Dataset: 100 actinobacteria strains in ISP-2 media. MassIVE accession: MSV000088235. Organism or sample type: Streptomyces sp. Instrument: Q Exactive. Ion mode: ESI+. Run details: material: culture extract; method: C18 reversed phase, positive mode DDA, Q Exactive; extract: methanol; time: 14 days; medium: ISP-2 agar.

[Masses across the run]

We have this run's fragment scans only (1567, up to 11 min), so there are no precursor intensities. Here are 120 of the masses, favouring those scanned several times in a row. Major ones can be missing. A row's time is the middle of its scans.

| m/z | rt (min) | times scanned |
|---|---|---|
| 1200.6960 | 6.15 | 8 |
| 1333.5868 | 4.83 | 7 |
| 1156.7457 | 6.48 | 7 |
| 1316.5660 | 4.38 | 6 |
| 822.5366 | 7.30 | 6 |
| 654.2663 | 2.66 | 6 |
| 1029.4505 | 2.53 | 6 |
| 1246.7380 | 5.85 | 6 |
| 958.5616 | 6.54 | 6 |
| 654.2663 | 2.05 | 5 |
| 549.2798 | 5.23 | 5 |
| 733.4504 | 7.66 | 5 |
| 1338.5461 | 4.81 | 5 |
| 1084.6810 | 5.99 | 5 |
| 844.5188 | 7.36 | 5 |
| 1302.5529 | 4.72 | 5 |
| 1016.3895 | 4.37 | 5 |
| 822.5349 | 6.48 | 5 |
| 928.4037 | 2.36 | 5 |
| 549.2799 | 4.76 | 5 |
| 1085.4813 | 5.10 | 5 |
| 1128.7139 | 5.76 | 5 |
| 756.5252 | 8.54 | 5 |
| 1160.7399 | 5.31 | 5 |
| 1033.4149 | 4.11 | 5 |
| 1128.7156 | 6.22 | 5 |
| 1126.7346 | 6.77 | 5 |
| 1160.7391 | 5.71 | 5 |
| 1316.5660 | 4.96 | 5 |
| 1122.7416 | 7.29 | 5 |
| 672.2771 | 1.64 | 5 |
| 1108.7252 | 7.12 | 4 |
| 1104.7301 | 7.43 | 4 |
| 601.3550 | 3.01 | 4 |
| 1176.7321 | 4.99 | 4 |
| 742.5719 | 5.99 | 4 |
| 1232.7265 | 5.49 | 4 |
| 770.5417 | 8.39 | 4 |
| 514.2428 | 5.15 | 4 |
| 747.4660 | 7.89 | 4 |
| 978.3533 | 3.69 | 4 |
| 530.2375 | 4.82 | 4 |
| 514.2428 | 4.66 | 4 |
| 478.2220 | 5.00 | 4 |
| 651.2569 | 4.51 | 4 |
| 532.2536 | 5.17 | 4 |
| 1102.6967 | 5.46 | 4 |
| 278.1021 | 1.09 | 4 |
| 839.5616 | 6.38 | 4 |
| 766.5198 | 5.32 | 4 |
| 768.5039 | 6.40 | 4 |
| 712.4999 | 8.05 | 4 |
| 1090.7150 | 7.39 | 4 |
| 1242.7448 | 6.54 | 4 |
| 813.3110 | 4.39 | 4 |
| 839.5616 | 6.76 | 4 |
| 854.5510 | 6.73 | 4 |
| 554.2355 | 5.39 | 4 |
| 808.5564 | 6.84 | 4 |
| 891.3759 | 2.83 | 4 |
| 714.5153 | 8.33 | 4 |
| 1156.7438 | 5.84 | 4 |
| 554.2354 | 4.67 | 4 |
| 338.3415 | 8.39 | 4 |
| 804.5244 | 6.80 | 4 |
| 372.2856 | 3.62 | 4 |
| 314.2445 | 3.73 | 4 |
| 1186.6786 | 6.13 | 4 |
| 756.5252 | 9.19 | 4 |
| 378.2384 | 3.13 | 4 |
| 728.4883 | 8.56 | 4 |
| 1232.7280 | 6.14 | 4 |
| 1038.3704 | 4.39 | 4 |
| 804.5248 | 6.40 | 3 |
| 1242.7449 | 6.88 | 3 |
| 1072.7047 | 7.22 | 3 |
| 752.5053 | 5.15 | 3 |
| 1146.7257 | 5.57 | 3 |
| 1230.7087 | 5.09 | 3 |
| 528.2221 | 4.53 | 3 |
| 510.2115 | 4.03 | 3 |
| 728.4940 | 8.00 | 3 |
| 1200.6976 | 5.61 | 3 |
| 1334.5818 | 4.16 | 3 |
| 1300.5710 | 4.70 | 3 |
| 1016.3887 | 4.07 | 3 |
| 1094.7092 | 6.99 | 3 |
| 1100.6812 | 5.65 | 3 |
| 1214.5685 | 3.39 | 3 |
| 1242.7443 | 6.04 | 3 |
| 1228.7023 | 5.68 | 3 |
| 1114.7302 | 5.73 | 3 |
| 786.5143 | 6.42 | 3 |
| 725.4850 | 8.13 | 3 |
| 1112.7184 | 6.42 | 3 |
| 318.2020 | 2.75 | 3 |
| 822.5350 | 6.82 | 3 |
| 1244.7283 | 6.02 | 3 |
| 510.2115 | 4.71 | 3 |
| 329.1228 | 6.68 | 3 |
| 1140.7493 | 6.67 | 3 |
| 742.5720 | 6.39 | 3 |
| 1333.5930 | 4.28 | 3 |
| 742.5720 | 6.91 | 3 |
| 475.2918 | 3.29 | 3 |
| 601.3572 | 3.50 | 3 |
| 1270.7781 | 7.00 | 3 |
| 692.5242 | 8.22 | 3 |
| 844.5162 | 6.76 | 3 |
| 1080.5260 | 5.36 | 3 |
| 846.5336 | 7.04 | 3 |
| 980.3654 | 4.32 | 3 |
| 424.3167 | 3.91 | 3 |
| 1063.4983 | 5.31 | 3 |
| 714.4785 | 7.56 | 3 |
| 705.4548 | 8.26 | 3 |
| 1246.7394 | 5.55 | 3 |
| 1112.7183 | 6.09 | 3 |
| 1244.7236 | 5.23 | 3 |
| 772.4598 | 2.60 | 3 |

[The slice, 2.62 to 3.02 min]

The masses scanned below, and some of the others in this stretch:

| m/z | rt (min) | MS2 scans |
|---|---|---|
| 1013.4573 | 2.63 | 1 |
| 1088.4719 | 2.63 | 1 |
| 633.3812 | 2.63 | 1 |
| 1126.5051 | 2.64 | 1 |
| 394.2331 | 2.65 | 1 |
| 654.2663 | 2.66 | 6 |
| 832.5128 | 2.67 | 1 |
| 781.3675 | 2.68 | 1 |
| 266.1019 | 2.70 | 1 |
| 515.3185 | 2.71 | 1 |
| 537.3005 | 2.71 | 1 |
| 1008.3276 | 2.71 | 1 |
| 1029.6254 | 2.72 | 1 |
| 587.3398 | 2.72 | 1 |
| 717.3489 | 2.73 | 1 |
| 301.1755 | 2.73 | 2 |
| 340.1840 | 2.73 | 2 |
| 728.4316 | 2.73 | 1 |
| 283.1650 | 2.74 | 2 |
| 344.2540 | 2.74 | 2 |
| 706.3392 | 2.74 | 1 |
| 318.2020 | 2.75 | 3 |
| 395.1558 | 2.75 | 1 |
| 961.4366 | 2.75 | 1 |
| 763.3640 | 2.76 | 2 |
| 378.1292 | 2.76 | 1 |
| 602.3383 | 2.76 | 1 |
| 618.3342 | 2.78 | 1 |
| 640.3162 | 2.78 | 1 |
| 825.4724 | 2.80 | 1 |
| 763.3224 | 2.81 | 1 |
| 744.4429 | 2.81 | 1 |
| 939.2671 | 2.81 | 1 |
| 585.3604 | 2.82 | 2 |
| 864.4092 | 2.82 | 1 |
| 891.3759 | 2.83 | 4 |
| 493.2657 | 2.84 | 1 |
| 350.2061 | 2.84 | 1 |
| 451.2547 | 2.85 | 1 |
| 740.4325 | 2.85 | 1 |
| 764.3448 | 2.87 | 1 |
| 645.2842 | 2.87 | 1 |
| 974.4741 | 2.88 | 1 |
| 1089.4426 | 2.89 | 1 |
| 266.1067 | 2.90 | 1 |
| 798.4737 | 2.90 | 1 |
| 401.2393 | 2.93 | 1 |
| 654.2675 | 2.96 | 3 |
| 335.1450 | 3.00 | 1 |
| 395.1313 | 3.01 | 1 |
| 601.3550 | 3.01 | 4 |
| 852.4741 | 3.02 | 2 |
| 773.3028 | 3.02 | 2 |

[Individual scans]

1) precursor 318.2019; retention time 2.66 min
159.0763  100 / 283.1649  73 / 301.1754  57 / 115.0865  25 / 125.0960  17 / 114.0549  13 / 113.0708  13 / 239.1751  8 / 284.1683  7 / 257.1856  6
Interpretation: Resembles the [M+H]+ spectrum of 3-hydroxybutyroyl citrulline (CC(O)CC(=O)NC(CCCNC(N)=O)C(=O)O, m/z 262.1397); the precursor differs by +C4H8. Likely C14H27N3O5, observed as [M+H]+. The link is tentative.
Fragment ions: 113.0708 C5H9N2O+; 114.0549 C5H8NO2+; 115.0865 C5H11N2O+; 125.0960 C8H13O+; 159.0763 C6H11N2O3+; 239.1751 C13H23N2O2+ loss of CH5NO3; 257.1856 C13H25N2O3+ loss of CH3NO2; 283.1649 C14H23N2O4+ loss of H2O + NH3; 301.1754 C14H25N2O5+ loss of NH3

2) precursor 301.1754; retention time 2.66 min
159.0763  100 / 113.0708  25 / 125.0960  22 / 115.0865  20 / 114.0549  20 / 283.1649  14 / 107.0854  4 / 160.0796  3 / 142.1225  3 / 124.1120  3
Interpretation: Elutes with scan 1, and together they fit one molecule, C14H27N3O5, as [M+H]+ there and [M+H-NH3]+ here. So this ion is probably C14H25N2O5+.
Fragment ions: 107.0854 C8H11+; 113.0708 C5H9N2O+; 114.0549 C5H8NO2+; 115.0865 C5H11N2O+; 125.0960 C8H13O+; 159.0763 C6H11N2O3+; 283.1649 C14H23N2O4+ loss of H2O

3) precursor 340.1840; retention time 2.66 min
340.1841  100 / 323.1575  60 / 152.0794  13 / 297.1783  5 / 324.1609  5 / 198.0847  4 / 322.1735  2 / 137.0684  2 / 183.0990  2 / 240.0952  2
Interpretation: Appears at about the same time as scan 1, and together they fit one molecule, C14H27N3O5, as [M+H]+ there and [M+Na]+ here. That would make the ion C14H27N3NaO5+.
Fragment ions: 137.0684 C5H10N2NaO+; 152.0794 C5H11N3NaO+; 183.0990 C8H16NaO3+; 198.0847 C6H13N3NaO3+; 240.0952 C8H15N3NaO4+; 297.1783 C13H26N2NaO4+ loss of HNCO; 322.1735 C14H25N3NaO4+ loss of H2O; 323.1575 C14H24N2NaO5+ loss of NH3; 340.1841 C14H27N3NaO5+ (precursor)

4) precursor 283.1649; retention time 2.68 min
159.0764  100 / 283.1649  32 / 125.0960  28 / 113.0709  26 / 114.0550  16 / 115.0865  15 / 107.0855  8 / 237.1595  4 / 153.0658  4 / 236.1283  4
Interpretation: Ion formula C14H23N2O4+; adduct and structure open. (p = 0.95). Likely class: Carboxylic acids and derivatives.
Fragment ions: 107.0855 C8H11+; 113.0709 C5H9N2O+; 114.0550 C5H8NO2+; 115.0865 C5H11N2O+; 125.0960 C8H13O+; 159.0764 C6H11N2O3+; 237.1595 C13H21N2O2+ loss of CH2O2; 283.1649 C14H23N2O4+ (precursor)

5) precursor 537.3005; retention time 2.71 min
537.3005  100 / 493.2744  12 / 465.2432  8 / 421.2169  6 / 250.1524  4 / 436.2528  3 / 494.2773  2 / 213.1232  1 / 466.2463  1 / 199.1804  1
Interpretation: Best ion formula, uncertain: C23H42N6NaO7+. (p = 0.73).
Fragment ions: 199.1804 C11H23N2O+; 213.1232 C10H17N2O3+; 250.1524 C11H21N3NaO2+; 421.2169 C17H30N6NaO5+; 436.2528 C19H35N5NaO5+; 465.2432 C19H34N6NaO6+ loss of C4H8O; 493.2744 C21H38N6NaO6+ loss of C2H4O; 537.3005 C23H42N6NaO7+ (precursor)

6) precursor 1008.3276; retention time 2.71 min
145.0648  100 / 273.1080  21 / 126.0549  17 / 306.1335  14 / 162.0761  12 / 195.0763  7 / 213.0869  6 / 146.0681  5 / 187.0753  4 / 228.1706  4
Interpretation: By mass alone: 162.0761 C6H12NO4+, 126.0549 C6H8NO2+. No formula scored well. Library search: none.

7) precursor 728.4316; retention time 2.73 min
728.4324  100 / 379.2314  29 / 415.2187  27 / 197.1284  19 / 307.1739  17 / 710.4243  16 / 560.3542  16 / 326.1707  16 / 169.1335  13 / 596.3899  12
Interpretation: Mass differences fit C5H8O4 to 596.3899. Formula candidates: C36H62N3O12+, score 0.76; C35H59N7NaO8+, score 0.13. The first would be C36H61N3O12 as [M+H]+. Under C36H62N3O12+: assigned product ions: 596.3899 C31H54N3O8+, 560.3542 C27H50N3O9+, 326.1707 C15H24N3O5+, 197.1284 C10H17N2O2+, 169.1335 C9H17N2O+. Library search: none.

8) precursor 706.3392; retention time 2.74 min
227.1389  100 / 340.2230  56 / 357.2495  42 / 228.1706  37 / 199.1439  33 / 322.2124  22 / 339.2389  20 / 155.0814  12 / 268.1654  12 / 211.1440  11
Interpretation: By mass alone: 155.0814 C7H11N2O2+. Formula candidates: C32H48N7O11+, score 0.08. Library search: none.

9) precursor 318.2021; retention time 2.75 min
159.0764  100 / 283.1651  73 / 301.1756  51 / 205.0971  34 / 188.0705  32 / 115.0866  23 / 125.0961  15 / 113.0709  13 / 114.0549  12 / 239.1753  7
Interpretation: Likely formula C14H27N3O5 ([M+H]+, ion C14H28N3O5+). (p = 0.99). Likely class: Carboxylic acids and derivatives.
Fragment ions: 113.0709 C5H9N2O+; 114.0549 C5H8NO2+; 115.0866 C5H11N2O+; 125.0961 C8H13O+; 159.0764 C6H11N2O3+; 205.0971 C11H13N2O2+; 239.1753 C13H23N2O2+ loss of CH5NO3; 283.1651 C14H23N2O4+ loss of H2O + NH3; 301.1756 C14H25N2O5+ loss of NH3
Chance of each structure for C14H27N3O5 [M+H]+: CCCCCC(O)CC(=O)NC(CCCNC(N)=O)C(=O)O (in silico), p=0.14; none of these, p=0.86

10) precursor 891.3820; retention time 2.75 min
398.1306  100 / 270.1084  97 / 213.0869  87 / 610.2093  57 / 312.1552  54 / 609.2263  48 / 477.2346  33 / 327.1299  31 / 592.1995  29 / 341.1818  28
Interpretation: No formula scored well. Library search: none.

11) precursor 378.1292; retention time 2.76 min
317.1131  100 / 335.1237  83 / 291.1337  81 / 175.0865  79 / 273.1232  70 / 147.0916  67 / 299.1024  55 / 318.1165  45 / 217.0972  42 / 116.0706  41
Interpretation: Ion formula C17H20N3O7+; adduct and structure open. This ion alone may not settle the call. (p = 0.91).
Fragment ions: 116.0706 C5H10NO2+; 147.0916 C9H11N2+; 175.0865 C10H11N2O+; 217.0972 C12H13N2O2+; 273.1232 C15H17N2O3+; 291.1337 C15H19N2O4+ loss of C2HNO3; 299.1024 C16H15N2O4+ loss of CH5NO3; 317.1131 C16H17N2O5+ loss of CH3NO2; 335.1237 C16H19N2O6+ loss of HNCO

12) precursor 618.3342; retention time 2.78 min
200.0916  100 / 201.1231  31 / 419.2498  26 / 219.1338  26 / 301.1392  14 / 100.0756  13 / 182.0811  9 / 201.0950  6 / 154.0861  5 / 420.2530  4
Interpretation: Likely formula C27H47N5O11 ([M+H]+, ion C27H48N5O11+). (p = 0.97). Likely class: Fatty Acyls.
Fragment ions: 100.0756 C5H10NO+; 154.0861 C8H12NO2+; 182.0811 C9H12NO3+; 200.0916 C9H14NO4+; 201.1231 C9H17N2O3+; 219.1338 C9H19N2O4+; 301.1392 C13H21N2O6+; 419.2498 C18H35N4O7+

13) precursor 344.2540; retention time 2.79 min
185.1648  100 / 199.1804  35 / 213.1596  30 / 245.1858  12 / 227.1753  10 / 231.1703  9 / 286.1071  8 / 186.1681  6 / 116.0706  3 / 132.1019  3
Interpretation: [M+H]+ of C17H33N3O4; a weak lead is Ile-Val-Leu, CCC(C)C(N)C(=O)NC(C(=O)NC(CC(C)C)C(=O)O)C(C)C or something close to it. (p = 0.50). Likely class: Polypeptides.
Fragment ions: 185.1648 C10H21N2O+; 199.1804 C11H23N2O+; 213.1596 C11H21N2O2+; 227.1753 C12H23N2O2+; 231.1703 C11H23N2O3+; 245.1858 C12H25N2O3+ loss of C5H9NO

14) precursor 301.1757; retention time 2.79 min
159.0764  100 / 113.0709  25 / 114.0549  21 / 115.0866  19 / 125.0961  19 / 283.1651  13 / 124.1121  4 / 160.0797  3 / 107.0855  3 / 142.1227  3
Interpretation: Elutes with scan 1, and together they fit one molecule, C14H27N3O5, as [M+H]+ there and [M+H-NH3]+ here. That would make the ion C14H25N2O5+.
Fragment ions: 113.0709 C5H9N2O+; 114.0549 C5H8NO2+; 115.0866 C5H11N2O+; 125.0961 C8H13O+; 159.0764 C6H11N2O3+; 283.1651 C14H23N2O4+ loss of H2O

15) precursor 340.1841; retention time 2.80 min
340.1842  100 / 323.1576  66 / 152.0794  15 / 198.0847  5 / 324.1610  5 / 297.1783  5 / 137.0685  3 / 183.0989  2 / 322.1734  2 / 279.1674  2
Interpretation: Elutes with scan 1, and the two masses fit one molecule, C14H27N3O5, as [M+H]+ there and [M+Na]+ here. That would make the ion C14H27N3NaO5+.
Fragment ions: 137.0685 C5H10N2NaO+; 152.0794 C5H11N3NaO+; 183.0989 C8H16NaO3+; 198.0847 C6H13N3NaO3+; 279.1674 C13H24N2NaO3+ loss of CH3NO2; 297.1783 C13H26N2NaO4+ loss of HNCO; 322.1734 C14H25N3NaO4+ loss of H2O; 323.1576 C14H24N2NaO5+ loss of NH3; 340.1842 C14H27N3NaO5+ (precursor)

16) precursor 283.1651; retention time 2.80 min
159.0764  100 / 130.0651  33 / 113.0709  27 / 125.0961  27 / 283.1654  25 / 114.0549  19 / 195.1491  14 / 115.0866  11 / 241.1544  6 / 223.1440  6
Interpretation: Ion formula C14H23N2O4+; adduct and structure open. (p = 0.95). Likely class: Carboxylic acids and derivatives.
Fragment ions: 113.0709 C5H9N2O+; 114.0549 C5H8NO2+; 115.0866 C5H11N2O+; 125.0961 C8H13O+; 130.0651 C9H8N+; 159.0764 C6H11N2O3+; 195.1491 C11H19N2O+ loss of C3H4O3; 223.1440 C12H19N2O2+ loss of C2H4O2; 241.1544 C12H21N2O3+ loss of C2H2O; 283.1654 C14H23N2O4+ (precursor)

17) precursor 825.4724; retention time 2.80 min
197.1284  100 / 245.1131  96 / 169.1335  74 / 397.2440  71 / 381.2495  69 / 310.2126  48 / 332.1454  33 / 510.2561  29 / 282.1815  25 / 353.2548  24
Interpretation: By mass alone: 169.1335 C9H17N2O+. No formula scored well. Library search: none.

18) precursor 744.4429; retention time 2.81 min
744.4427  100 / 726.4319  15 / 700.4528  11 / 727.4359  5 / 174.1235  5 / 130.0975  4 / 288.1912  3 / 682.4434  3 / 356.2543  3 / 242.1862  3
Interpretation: Best ion formula, uncertain: C40H62N3O10+. (p = 0.51).
Fragment ions: 130.0975 C5H12N3O+; 174.1235 C7H16N3O2+; 242.1862 C12H24N3O2+; 288.1912 C13H26N3O4+; 356.2543 C18H34N3O4+; 682.4434 C39H60N3O7+ loss of CH2O3; 700.4528 C39H62N3O8+ loss of CO2; 726.4319 C40H60N3O9+ loss of H2O; 744.4427 C40H62N3O10+ (precursor)

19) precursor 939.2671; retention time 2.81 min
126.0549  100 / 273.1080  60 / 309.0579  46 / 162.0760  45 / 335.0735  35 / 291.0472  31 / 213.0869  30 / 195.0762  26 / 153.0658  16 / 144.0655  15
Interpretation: By mass alone: 162.0760 C6H12NO4+, 153.0658 C7H9N2O2+, 144.0655 C6H10NO3+, 126.0549 C6H8NO2+. No formula scored well. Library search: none.

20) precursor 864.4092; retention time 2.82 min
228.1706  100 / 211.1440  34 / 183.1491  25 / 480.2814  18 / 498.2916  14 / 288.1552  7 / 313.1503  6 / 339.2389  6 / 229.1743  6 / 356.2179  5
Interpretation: Best ion formula, uncertain: C38H58N9O14+. (p = 0.58).
Fragment ions: 183.1491 C10H19N2O+; 211.1440 C11H19N2O2+; 228.1706 C11H22N3O2+; 288.1552 C12H22N3O5+; 313.1503 C13H21N4O5+; 339.2389 C17H31N4O3+; 356.2179 C17H30N3O5+

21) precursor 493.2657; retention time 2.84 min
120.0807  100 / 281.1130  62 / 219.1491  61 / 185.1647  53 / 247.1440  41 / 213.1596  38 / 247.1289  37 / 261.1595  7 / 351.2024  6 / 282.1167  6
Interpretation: Likely formula C24H36N4O7 ([M+H]+, ion C24H37N4O7+). (p = 0.97).
Fragment ions: 120.0807 C8H10N+; 185.1647 C10H21N2O+; 213.1596 C11H21N2O2+; 219.1491 C13H19N2O+; 247.1289 C10H19N2O5+; 247.1440 C14H19N2O2+; 261.1595 C15H21N2O2+; 281.1130 C13H17N2O5+; 351.2024 C17H27N4O4+

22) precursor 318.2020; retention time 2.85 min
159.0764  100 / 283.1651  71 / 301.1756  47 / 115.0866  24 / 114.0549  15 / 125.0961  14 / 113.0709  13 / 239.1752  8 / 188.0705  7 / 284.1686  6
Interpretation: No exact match. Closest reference: 3-hydroxybutyroyl citrulline, CC(O)CC(=O)NC(CCCNC(N)=O)C(=O)O ([M+H]+ 262.1397), shifted by +56.0626 (+C4H8). Formula C14H27N3O5, [M+H]+. The link is tentative.
Fragment ions: 113.0709 C5H9N2O+; 114.0549 C5H8NO2+; 115.0866 C5H11N2O+; 125.0961 C8H13O+; 159.0764 C6H11N2O3+; 239.1752 C13H23N2O2+ loss of CH5NO3; 283.1651 C14H23N2O4+ loss of H2O + NH3; 301.1756 C14H25N2O5+ loss of NH3

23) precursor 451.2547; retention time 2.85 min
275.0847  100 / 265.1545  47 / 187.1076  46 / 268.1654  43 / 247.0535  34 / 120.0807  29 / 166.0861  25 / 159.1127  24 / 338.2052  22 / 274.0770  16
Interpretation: Best ion formula, uncertain: C22H35N4O6+. (p = 0.62).
Fragment ions: 120.0807 C8H10N+; 159.1127 C7H15N2O2+; 166.0861 C9H12NO2+; 187.1076 C8H15N2O3+; 265.1545 C14H21N2O3+; 268.1654 C13H22N3O3+

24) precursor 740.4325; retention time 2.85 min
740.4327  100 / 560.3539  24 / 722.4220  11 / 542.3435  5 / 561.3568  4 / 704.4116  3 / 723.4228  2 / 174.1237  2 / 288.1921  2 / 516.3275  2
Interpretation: Mass differences fit H2O to 722.4220, 2 H2O to 704.4116. By mass alone: 174.1237 C7H16N3O2+. Formula candidates: C37H62N3O12+, score 0.16. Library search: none.

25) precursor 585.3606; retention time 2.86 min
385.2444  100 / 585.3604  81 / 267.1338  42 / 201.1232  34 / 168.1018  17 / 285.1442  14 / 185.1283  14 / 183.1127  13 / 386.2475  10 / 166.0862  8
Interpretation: C27H48N6O8, seen as [M+H]+. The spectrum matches dehydroxynocardamine, C1CC(=O)N(O)CCCCCNC(=O)CCC(=O)NCCCCCNC(=O)CCC(=O)N(O)CCCCCNC1=O (MSI level 2). Stereochemistry is not determined.
Fragment ions: 166.0862 C9H12NO2+; 168.1018 C9H14NO2+; 183.1127 C9H15N2O2+; 185.1283 C9H17N2O2+; 201.1232 C9H17N2O3+; 267.1338 C13H19N2O4+; 285.1442 C13H21N2O5+; 385.2444 C18H33N4O5+; 585.3604 C27H49N6O8+ (precursor)

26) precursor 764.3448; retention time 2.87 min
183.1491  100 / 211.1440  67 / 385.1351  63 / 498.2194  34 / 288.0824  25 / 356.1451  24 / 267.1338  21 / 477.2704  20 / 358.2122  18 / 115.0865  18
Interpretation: By mass alone: 115.0865 C5H11N2O+. No formula scored well. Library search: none.

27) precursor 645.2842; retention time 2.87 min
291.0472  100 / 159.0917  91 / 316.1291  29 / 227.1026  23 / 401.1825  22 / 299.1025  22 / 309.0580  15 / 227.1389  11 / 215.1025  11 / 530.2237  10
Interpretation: By mass alone: 159.0917 C10H11N2+. Commonly read as 159.0917 (tryptophan immonium), though other structures fit. No formula scored well. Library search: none.

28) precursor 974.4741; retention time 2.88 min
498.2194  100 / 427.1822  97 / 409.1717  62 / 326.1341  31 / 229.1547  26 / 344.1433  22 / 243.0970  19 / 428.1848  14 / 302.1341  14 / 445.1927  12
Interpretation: No formula scored well. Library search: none.

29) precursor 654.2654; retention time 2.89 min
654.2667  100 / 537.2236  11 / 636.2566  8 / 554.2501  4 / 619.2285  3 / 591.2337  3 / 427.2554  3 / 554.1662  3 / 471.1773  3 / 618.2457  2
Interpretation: Mass differences fit H2O + NH3 to 619.2285, 2 H2O to 618.2457. Formula candidates: C33H40N3O11+, score 0.75. The first would be C33H39N3O11 as [M+H]+. Under C33H40N3O11+: fragments: 636.2566 C33H38N3O10+, 619.2285 C33H35N2O10+, 618.2457 C33H36N3O9+, 591.2337 C32H35N2O9+, 554.2501 C29H36N3O8+, 554.1662 C28H28NO11+, 537.2236 C29H33N2O8+, 471.1773 C24H27N2O8+. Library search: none.

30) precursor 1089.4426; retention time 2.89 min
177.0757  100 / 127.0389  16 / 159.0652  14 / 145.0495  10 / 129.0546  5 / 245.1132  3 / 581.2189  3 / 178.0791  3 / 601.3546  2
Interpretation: By mass alone: 159.0652 C7H11O4+, 145.0495 C6H9O4+, 127.0389 C6H7O3+. No formula scored well. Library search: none.

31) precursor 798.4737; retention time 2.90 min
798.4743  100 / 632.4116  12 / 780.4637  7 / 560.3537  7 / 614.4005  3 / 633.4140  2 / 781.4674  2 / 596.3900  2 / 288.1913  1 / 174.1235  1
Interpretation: Mass differences fit H2O to 780.4637. By mass alone: 174.1235 C7H16N3O2+. No formula scored well. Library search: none.

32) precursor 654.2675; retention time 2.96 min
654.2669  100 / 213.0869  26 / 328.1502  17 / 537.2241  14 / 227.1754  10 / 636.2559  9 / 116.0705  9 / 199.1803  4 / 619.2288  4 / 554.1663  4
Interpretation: Ion C31H37FN7O8+; neutral C31H36FN7O8, RDBE 17; structure open.
Fragment ions: 116.0705 C5H10NO2+; 199.1803 C11H23N2O+; 213.0869 C9H13N2O4+; 227.1754 C12H23N2O2+; 554.1663 C26H25FN5O8+; 619.2288 C31H32FN6O7+ loss of H2O + NH3; 636.2559 C31H35FN7O7+ loss of H2O; 654.2669 C31H37FN7O8+ (precursor)

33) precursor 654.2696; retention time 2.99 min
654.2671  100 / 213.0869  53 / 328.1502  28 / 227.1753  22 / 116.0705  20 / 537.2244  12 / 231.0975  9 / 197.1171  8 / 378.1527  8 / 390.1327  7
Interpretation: Formula only (level 4): C31H36FN7O8, [M+H]+.
Fragment ions: 116.0705 C5H10NO2+; 197.1171 C11H17O3+; 213.0869 C9H13N2O4+; 227.1753 C12H23N2O2+; 231.0975 C9H15N2O5+; 654.2671 C31H37FN7O8+ (precursor)

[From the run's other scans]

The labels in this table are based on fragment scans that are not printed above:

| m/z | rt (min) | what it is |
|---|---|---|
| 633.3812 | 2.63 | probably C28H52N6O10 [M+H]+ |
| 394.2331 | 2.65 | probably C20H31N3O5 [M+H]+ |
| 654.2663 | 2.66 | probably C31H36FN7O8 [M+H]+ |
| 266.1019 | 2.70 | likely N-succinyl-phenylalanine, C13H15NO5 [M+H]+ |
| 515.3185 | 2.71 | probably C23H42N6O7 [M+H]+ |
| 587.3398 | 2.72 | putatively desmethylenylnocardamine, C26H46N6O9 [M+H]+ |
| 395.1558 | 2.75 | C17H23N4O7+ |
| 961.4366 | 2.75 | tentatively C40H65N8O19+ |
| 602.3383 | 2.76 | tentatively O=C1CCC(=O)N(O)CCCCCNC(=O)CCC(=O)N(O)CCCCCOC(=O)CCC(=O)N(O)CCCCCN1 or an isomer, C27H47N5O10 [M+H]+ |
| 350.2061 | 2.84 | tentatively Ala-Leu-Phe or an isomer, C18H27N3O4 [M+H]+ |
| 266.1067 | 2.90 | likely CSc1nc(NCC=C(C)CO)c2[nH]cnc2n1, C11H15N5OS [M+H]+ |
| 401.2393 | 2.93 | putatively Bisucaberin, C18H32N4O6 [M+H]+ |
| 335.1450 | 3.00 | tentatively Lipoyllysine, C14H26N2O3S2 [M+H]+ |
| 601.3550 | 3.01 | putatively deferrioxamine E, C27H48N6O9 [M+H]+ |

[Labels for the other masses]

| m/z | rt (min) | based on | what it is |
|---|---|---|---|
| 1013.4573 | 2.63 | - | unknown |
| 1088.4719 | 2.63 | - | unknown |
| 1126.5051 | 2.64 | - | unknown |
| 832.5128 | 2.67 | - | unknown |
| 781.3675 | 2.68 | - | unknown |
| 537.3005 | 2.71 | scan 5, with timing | probably [M+Na]+ of the molecule that gives 515.3185 (C23H42N6O7) |
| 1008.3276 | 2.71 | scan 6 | unknown |
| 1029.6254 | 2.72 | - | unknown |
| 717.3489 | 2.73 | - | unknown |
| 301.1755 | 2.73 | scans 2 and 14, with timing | probably [M+H-NH3]+ of the molecule that gives 318.2020 (C14H27N3O5) |
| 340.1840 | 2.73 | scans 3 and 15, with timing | probably [M+Na]+ of the molecule that gives 318.2020 (C14H27N3O5) |
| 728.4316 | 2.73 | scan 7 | unknown |
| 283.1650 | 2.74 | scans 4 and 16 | C14H23N2O4+ |
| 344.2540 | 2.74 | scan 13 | tentatively Ile-Val-Leu or an isomer, C17H33N3O4 [M+H]+ |
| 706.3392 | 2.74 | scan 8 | unknown |
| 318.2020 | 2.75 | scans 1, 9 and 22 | probably C14H27N3O5 [M+H]+ |
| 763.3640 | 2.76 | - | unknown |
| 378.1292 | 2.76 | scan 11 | probably C17H20N3O7+ |
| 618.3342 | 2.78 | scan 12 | probably C27H47N5O11 [M+H]+ |
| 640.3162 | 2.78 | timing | probably [M+Na]+ of the molecule that gives 618.3342 (C27H47N5O11) |
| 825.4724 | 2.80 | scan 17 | unknown |
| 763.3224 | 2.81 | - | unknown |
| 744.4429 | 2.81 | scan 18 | tentatively C40H62N3O10+ |
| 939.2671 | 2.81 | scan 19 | unknown |
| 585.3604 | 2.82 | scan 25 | putatively dehydroxynocardamine, C27H48N6O8 [M+H]+ |
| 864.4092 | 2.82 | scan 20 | tentatively C38H58N9O14+ |
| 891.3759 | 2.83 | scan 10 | unknown |
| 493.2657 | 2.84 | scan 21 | probably C24H36N4O7 [M+H]+ |
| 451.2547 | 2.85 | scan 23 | tentatively C22H35N4O6+ |
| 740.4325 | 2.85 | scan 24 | unknown |
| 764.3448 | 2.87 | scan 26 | unknown |
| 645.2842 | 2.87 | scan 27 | unknown |
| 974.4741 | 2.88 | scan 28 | unknown |
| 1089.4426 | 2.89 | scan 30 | unknown |
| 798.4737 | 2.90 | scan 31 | unknown |
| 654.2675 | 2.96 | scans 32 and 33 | probably C31H36FN7O8 [M+H]+ |
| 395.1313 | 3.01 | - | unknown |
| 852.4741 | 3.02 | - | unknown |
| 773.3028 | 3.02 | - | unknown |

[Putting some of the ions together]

- At 2.71 min, 2 masses probably come from one molecule, C23H42N6O7: 515.3185 [M+H]+ and 537.3005 [M+Na]+.
- At 2.75 min, 3 masses probably come from one molecule, C14H27N3O5: 318.2020 [M+H]+, 340.1840 [M+Na]+ and 301.1755 [M+H-NH3]+.
- At 2.78 min, 2 masses probably come from one molecule, C27H47N5O11: 618.3342 [M+H]+ and 640.3162 [M+Na]+.